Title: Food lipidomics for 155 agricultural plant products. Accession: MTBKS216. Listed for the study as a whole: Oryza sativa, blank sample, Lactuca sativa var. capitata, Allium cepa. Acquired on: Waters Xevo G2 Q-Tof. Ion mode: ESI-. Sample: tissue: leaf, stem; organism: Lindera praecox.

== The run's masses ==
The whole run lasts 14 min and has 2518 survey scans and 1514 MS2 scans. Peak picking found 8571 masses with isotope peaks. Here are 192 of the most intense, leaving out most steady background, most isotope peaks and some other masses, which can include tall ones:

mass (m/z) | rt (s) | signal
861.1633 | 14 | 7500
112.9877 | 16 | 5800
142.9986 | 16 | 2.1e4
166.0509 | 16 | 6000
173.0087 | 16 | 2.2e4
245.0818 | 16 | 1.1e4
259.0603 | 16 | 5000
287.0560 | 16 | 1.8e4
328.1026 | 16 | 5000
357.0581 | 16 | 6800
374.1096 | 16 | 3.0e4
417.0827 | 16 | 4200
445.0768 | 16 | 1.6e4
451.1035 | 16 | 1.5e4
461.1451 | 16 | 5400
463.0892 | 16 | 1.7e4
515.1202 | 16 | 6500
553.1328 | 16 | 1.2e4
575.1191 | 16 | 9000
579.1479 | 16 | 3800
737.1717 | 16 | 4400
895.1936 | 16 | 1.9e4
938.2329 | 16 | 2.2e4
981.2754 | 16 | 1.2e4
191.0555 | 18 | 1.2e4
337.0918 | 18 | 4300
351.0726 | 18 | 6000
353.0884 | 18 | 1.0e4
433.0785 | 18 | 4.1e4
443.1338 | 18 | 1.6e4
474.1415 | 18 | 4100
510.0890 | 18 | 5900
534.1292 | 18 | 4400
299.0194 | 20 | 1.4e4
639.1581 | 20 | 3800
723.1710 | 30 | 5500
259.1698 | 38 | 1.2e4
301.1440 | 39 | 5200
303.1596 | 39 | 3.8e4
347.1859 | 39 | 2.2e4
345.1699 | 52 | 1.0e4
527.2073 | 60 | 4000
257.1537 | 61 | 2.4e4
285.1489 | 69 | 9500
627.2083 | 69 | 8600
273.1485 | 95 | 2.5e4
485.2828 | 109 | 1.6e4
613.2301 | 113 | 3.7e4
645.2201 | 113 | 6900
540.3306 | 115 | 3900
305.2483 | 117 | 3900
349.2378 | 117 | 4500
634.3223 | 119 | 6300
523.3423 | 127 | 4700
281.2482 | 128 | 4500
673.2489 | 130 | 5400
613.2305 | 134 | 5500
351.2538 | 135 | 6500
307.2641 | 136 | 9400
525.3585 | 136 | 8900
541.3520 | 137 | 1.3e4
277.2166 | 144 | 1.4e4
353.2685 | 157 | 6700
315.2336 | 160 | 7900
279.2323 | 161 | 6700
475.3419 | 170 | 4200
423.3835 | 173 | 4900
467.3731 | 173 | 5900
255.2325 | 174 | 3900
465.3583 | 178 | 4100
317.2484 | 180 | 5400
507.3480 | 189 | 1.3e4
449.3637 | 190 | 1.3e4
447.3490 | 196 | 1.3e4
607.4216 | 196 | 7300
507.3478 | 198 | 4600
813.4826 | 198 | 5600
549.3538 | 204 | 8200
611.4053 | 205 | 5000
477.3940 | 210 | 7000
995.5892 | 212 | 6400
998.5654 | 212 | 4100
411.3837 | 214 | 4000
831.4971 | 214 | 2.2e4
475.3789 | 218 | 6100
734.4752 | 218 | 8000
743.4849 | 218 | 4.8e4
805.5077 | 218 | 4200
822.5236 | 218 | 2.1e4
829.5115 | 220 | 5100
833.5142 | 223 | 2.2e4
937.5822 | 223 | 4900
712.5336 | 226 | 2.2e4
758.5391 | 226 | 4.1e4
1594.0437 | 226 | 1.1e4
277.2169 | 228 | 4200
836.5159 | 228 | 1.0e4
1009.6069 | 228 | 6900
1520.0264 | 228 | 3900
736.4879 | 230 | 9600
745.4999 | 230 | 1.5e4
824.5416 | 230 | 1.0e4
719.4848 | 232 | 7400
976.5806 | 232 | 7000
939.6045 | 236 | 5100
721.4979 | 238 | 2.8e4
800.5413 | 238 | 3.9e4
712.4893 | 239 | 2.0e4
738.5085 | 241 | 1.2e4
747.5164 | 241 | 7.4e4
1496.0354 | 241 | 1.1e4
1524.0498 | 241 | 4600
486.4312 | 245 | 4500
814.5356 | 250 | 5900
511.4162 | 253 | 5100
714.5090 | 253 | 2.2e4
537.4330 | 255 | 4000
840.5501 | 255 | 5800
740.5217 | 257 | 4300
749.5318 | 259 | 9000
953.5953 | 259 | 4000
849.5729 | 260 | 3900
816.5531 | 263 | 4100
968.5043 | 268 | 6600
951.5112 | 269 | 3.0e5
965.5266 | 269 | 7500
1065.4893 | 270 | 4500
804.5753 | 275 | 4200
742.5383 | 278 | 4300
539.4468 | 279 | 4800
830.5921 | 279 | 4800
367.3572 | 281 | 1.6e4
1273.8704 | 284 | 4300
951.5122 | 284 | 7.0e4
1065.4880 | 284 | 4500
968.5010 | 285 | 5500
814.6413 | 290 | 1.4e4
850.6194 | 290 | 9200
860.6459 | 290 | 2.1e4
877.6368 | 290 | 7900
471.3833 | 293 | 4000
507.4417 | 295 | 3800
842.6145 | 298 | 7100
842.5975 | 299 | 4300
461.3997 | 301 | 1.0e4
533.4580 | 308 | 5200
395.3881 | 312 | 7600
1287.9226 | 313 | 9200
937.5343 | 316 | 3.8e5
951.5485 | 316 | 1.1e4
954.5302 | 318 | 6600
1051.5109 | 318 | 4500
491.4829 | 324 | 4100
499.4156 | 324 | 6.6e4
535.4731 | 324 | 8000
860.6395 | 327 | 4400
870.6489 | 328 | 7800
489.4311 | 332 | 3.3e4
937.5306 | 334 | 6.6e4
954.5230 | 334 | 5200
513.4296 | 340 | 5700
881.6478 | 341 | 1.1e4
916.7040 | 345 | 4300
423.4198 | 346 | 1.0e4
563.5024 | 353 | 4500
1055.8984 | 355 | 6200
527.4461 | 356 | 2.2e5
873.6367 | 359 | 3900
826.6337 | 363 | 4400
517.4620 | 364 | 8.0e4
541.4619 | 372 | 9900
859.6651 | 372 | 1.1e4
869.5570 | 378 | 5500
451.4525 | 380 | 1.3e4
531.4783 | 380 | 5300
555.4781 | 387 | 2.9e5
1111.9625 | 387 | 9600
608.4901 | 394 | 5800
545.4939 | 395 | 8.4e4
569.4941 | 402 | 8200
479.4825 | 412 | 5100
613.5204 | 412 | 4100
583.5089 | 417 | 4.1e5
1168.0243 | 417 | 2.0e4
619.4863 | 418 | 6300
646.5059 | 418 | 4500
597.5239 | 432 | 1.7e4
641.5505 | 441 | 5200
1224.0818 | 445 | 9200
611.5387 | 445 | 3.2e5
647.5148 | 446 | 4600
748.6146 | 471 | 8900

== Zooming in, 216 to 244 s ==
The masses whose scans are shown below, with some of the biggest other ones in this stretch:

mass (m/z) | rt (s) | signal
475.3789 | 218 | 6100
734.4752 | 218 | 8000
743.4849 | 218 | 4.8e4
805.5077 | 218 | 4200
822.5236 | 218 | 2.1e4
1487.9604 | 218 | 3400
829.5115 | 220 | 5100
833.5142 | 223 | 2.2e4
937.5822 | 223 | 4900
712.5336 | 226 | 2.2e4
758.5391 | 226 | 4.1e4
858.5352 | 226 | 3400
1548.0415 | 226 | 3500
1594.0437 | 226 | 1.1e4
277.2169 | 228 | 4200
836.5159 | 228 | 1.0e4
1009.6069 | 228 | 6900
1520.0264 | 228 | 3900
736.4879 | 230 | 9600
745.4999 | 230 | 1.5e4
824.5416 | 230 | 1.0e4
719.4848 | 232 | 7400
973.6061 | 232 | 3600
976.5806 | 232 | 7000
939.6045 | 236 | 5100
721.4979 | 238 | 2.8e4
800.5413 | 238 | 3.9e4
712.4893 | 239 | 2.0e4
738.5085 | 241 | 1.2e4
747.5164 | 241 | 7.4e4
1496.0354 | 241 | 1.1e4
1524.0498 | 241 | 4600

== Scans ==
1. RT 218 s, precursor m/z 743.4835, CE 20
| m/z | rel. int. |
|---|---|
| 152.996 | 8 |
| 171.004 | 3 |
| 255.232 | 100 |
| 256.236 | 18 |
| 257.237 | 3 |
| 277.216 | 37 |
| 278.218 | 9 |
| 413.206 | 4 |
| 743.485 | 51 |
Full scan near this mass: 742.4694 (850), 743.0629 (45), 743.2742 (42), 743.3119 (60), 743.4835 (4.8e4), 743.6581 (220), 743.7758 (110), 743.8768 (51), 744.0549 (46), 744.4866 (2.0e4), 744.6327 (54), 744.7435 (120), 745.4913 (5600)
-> [M-H]- of PG 16:0_18:3, C40H73O10P (rule-based lipid annotation). Chain lengths come from the fragments; sn-positions and double-bond positions are open.
Peak formulas, by exact mass: m/z 152.996 C3H6O5P- | m/z 255.232 C16H31O2- | m/z 277.216 C18H29O2- | m/z 743.485 C40H72O10P- (precursor)

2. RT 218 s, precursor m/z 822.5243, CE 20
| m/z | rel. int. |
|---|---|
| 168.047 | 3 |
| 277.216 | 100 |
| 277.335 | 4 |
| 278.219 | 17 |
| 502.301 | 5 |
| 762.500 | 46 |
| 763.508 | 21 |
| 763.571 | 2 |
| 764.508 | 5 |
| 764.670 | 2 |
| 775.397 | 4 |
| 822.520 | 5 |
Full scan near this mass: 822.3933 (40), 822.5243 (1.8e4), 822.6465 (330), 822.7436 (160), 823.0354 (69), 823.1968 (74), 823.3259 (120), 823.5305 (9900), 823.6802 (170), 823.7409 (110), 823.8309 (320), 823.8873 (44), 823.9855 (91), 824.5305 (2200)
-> [M+HCOO]- of PC 18:3_18:3, C44H76NO8P (rule-based lipid annotation).
Peak formulas, by exact mass: m/z 277.216 C18H29O2- | m/z 762.500 C43H73NO8P- | m/z 822.520 C45H77NO10P- (precursor)

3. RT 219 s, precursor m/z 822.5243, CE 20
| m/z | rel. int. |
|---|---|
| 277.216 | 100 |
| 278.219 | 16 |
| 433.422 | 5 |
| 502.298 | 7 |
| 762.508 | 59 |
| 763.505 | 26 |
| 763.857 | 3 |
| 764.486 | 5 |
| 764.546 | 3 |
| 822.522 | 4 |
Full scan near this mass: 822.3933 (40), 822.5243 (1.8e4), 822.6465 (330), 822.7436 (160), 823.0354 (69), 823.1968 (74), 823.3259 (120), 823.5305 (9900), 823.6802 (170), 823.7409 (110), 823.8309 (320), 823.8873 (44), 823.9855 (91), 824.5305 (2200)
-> Fragments are those of a phosphatidylcholine. Mass fits PC 18:3_18:3, C44H76NO8P, as [M+HCOO]-.
Peak formulas, by exact mass: m/z 277.216 C18H29O2- | m/z 762.508 C43H73NO8P- | m/z 764.486 C42H71NO9P- | m/z 822.522 C45H77NO10P- (precursor)

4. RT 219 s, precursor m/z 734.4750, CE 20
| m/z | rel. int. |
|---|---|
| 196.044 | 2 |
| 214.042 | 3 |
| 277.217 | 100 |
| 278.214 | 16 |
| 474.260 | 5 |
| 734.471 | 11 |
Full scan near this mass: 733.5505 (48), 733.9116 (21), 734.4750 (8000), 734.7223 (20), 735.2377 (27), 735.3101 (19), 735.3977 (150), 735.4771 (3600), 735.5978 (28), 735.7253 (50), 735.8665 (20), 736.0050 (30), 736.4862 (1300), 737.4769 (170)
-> Level 3: PE 18:3_18:3 | C41H70NO8P | [M-H]-.
Peak formulas, by exact mass: m/z 277.217 C18H29O2- | m/z 278.214 C17H28NO2- | m/z 474.260 C23H41NO7P- | m/z 734.471 C41H69NO8P- (precursor)

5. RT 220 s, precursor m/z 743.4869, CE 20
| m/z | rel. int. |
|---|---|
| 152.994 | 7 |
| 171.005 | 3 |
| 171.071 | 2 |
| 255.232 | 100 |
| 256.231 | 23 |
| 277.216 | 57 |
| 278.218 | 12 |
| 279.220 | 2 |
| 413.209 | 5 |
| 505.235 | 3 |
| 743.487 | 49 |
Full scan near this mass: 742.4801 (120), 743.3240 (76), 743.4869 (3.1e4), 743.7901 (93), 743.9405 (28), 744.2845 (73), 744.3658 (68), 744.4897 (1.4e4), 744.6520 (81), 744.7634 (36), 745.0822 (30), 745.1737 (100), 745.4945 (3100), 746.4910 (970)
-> phosphatidylglycerol (or its isomer BMP); PG 16:0_18:3; C40H73O10P; [M-H]-.
Peak formulas, by exact mass: m/z 152.994 C3H6O5P- | m/z 255.232 C16H31O2- | m/z 277.216 C18H29O2- | m/z 413.209 C21H34O6P- | m/z 743.487 C40H72O10P- (precursor)

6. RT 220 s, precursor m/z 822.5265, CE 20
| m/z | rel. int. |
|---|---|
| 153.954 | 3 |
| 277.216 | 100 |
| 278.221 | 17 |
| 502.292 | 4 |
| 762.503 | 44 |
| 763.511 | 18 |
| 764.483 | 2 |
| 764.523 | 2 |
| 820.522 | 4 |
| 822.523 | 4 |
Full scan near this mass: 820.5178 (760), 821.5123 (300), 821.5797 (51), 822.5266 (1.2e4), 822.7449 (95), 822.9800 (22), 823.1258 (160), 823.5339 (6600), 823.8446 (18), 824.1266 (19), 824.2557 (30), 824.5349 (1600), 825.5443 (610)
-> PC 18:3_18:3, C44H76NO8P, [M+HCOO]-; phosphatidylcholine by its class-specific fragments.
Peak formulas, by exact mass: m/z 277.216 C18H29O2- | m/z 762.503 C43H73NO8P-

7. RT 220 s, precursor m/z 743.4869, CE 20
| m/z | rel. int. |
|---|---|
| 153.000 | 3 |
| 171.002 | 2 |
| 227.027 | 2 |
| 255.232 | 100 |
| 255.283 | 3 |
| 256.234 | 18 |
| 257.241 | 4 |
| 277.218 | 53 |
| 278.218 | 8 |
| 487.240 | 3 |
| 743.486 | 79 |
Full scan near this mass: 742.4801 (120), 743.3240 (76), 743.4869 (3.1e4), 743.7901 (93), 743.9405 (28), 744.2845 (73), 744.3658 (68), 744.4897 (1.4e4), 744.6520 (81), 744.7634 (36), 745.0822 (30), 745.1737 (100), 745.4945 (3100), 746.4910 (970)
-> C40H72O10P-; most likely C40H73O10P as [M-H]-. No structure assigned. Likely class: Glycerophospholipids.
Peak formulas, by exact mass: m/z 255.232 C16H31O2- | m/z 277.218 C18H29O2- | m/z 743.486 C40H72O10P- (precursor)

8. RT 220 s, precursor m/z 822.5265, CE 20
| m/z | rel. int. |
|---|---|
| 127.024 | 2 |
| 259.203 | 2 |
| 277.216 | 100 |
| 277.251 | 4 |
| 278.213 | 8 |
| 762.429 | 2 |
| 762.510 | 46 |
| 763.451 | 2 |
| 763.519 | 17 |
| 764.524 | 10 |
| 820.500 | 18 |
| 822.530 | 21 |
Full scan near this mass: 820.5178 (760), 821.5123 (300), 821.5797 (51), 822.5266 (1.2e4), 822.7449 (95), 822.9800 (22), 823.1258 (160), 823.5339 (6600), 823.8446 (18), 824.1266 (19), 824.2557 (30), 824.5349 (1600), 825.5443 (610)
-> Fragments are those of a phosphatidylcholine. Mass fits PC 18:3_18:3, C44H76NO8P, as [M+HCOO]-.
Peak formulas, by exact mass: m/z 277.216 C18H29O2- | m/z 277.251 C19H33O- | m/z 278.213 C17H28NO2- | m/z 762.510 C43H73NO8P- | m/z 763.519 C44H76O8P- | m/z 822.530 C45H77NO10P- (precursor)

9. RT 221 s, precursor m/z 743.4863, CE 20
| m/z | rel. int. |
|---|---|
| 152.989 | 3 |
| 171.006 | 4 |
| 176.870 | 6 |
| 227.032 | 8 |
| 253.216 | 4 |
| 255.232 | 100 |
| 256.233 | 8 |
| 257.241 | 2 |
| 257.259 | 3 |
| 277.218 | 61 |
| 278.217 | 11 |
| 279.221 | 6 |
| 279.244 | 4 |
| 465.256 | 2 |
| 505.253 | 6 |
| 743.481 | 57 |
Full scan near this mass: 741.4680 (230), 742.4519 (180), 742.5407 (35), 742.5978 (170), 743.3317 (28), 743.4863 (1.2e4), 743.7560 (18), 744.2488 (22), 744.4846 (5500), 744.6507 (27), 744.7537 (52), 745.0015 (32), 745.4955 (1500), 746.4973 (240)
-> C40H72O10P-; most likely C40H73O10P as [M-H]-. No structure assigned. Likely class: Glycerophospholipids.
Peak formulas, by exact mass: m/z 227.032 C6H12O7P- | m/z 253.216 C16H29O2- | m/z 255.232 C16H31O2- | m/z 277.218 C18H29O2- | m/z 505.253 C24H42O9P- | m/z 743.481 C40H72O10P- (precursor)

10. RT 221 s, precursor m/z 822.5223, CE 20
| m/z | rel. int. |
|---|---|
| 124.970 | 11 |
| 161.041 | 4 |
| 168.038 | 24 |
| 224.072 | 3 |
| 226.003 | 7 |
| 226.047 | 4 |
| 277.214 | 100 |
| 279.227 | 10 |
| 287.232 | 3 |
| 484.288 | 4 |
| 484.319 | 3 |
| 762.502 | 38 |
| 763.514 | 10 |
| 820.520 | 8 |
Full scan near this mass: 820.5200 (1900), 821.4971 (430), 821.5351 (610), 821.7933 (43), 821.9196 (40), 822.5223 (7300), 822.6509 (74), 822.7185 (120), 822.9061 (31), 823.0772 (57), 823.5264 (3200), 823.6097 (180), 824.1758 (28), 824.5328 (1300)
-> [M+HCOO]- of PC 18:3_18:3, C44H76NO8P (rule-based lipid annotation).
Peak formulas, by exact mass: m/z 277.214 C18H29O2- | m/z 762.502 C43H73NO8P-

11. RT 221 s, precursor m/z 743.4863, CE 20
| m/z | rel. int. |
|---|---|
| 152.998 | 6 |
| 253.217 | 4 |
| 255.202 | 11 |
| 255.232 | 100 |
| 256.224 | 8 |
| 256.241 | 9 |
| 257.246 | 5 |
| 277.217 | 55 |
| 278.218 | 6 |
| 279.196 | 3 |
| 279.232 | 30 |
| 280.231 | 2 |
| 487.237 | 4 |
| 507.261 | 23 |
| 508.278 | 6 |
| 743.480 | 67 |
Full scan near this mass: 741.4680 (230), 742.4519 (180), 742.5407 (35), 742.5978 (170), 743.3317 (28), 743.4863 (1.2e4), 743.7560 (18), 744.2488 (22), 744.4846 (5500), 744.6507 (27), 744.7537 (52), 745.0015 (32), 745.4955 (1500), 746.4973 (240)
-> [M-H]- of PG 16:0_18:3, C40H73O10P (rule-based lipid annotation). Double-bond positions are not determined.
Peak formulas, by exact mass: m/z 255.232 C16H31O2- | m/z 257.246 C16H33O2- | m/z 277.217 C18H29O2- | m/z 279.232 C18H31O2- | m/z 743.480 C40H72O10P- (precursor)

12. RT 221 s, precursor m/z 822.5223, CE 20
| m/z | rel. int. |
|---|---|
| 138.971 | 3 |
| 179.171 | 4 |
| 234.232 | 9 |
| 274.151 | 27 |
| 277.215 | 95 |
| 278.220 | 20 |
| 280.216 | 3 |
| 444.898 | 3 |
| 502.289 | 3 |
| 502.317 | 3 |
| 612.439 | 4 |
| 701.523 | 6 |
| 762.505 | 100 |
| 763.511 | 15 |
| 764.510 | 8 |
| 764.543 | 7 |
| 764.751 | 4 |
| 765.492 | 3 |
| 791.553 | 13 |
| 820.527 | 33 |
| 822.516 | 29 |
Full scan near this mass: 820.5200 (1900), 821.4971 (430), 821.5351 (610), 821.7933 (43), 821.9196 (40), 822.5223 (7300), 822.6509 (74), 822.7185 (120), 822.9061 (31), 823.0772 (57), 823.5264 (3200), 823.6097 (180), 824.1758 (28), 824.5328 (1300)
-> [M+HCOO]- of PC 18:3_18:3, C44H76NO8P (rule-based lipid annotation).
Peak formulas, by exact mass: m/z 277.215 C18H29O2- | m/z 762.505 C43H73NO8P-

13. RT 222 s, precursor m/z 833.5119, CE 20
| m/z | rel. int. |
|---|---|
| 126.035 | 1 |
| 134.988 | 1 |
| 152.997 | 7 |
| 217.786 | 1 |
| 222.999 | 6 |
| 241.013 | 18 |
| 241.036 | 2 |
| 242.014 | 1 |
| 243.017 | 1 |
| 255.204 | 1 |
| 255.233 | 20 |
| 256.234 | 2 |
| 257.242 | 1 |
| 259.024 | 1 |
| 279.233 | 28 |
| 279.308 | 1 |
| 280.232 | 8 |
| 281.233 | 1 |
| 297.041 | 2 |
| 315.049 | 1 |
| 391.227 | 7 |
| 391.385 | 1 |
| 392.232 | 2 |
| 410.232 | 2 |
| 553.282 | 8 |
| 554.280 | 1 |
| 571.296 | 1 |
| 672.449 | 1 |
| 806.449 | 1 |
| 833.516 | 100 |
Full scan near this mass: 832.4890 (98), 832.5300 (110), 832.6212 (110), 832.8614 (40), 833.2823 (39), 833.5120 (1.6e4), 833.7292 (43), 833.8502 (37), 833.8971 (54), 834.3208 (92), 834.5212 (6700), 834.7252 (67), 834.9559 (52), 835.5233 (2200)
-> [M-H]- of PI 16:0_18:2, C43H79O13P (rule-based lipid annotation).
Peak formulas, by exact mass: m/z 152.997 C3H6O5P- | m/z 222.999 C6H8O7P- | m/z 241.036 C10H9O7- | m/z 255.233 C16H31O2- | m/z 279.233 C18H31O2- | m/z 833.516 C43H78O13P- (precursor)

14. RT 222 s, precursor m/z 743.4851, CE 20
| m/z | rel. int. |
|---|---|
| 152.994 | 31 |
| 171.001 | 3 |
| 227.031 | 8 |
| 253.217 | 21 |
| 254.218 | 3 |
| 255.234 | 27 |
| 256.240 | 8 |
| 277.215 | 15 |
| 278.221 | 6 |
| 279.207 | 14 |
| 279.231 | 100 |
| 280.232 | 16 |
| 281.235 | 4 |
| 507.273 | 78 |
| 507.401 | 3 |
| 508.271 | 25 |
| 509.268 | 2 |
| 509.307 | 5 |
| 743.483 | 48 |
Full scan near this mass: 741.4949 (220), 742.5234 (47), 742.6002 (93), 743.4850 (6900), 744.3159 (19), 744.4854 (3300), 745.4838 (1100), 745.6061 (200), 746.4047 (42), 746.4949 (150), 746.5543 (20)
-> phosphatidylglycerol (or its isomer BMP); PG 34:3; C40H73O10P; [M-H]-.
Peak formulas, by exact mass: m/z 152.994 C3H6O5P- | m/z 227.031 C6H12O7P- | m/z 253.217 C16H29O2- | m/z 255.234 C16H31O2- | m/z 277.215 C18H29O2- | m/z 279.207 C14H32O3P- | m/z 279.231 C18H31O2- | m/z 507.273 C24H44O9P- | m/z 743.483 C40H72O10P- (precursor)

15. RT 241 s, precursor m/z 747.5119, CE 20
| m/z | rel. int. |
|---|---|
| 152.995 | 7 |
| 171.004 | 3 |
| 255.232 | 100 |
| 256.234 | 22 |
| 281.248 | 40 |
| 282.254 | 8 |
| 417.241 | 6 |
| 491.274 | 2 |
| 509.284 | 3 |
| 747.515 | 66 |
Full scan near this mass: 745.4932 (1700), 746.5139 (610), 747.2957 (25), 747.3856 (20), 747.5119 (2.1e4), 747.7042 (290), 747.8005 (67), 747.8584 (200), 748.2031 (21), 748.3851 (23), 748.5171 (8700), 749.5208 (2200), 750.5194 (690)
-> The fragments point to phosphatidylglycerol (or its isomer BMP): PG 16:0_18:1, C40H77O10P, [M-H]-. Double-bond positions are not determined.
Peak formulas, by exact mass: m/z 152.995 C3H6O5P- | m/z 255.232 C16H31O2- | m/z 281.248 C18H33O2- | m/z 417.241 C21H38O6P- | m/z 747.515 C40H76O10P- (precursor)

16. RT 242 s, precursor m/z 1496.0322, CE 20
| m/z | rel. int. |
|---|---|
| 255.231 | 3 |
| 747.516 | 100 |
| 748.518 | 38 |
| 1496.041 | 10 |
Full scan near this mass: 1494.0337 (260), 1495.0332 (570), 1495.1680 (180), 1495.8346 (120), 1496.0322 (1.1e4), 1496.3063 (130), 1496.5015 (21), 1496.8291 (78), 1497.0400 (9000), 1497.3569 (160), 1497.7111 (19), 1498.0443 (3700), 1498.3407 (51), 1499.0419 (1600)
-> Elutes with scan 15, and the two masses fit one molecule, C40H77O10P, as [M-H]- there and [2M-H]- here. The ion is then C80H153O20P2-.

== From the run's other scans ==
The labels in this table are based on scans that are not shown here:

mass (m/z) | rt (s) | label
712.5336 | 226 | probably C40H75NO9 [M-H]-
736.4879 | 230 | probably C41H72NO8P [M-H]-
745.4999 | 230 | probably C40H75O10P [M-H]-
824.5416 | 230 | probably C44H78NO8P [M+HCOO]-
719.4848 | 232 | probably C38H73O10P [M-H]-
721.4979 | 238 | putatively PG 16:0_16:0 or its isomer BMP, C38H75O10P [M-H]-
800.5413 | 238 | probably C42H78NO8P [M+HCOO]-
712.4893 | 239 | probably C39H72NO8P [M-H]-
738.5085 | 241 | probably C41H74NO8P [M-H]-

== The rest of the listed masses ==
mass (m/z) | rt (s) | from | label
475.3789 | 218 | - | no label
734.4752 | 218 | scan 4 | PE 18:3_18:3, C41H70NO8P [M-H]-
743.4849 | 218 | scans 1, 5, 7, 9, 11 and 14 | PG 16:0_18:3 or its isomer BMP, C40H73O10P [M-H]-
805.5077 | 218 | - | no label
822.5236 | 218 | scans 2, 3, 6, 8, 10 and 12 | PC 18:3_18:3, C44H76NO8P [M+HCOO]-
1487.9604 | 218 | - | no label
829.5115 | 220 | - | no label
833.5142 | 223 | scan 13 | PI 16:0_18:2, C43H79O13P [M-H]-
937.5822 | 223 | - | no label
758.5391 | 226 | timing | probably [M+HCOO]- of the molecule that gives 712.5336 (C40H75NO9)
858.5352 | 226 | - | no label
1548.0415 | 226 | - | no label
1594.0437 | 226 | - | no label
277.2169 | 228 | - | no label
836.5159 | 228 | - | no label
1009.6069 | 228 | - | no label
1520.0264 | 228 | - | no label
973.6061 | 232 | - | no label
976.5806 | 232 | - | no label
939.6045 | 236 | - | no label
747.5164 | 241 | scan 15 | PG 16:0_18:1 or its isomer BMP, C40H77O10P [M-H]-
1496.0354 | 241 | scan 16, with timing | probably [2M-H]- of the molecule that gives 747.5164 (PG 16:0_18:1 or its isomer BMP)
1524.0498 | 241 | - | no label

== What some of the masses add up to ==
- At 226 s, 2 masses probably come from one molecule, C40H75NO9: 712.5336 [M-H]- and 758.5391 [M+HCOO]-.
- At 241 s, 2 masses probably come from one molecule, PG 16:0_18:1 or its isomer BMP (C40H77O10P): 747.5164 [M-H]- and 1496.0354 [2M-H]-.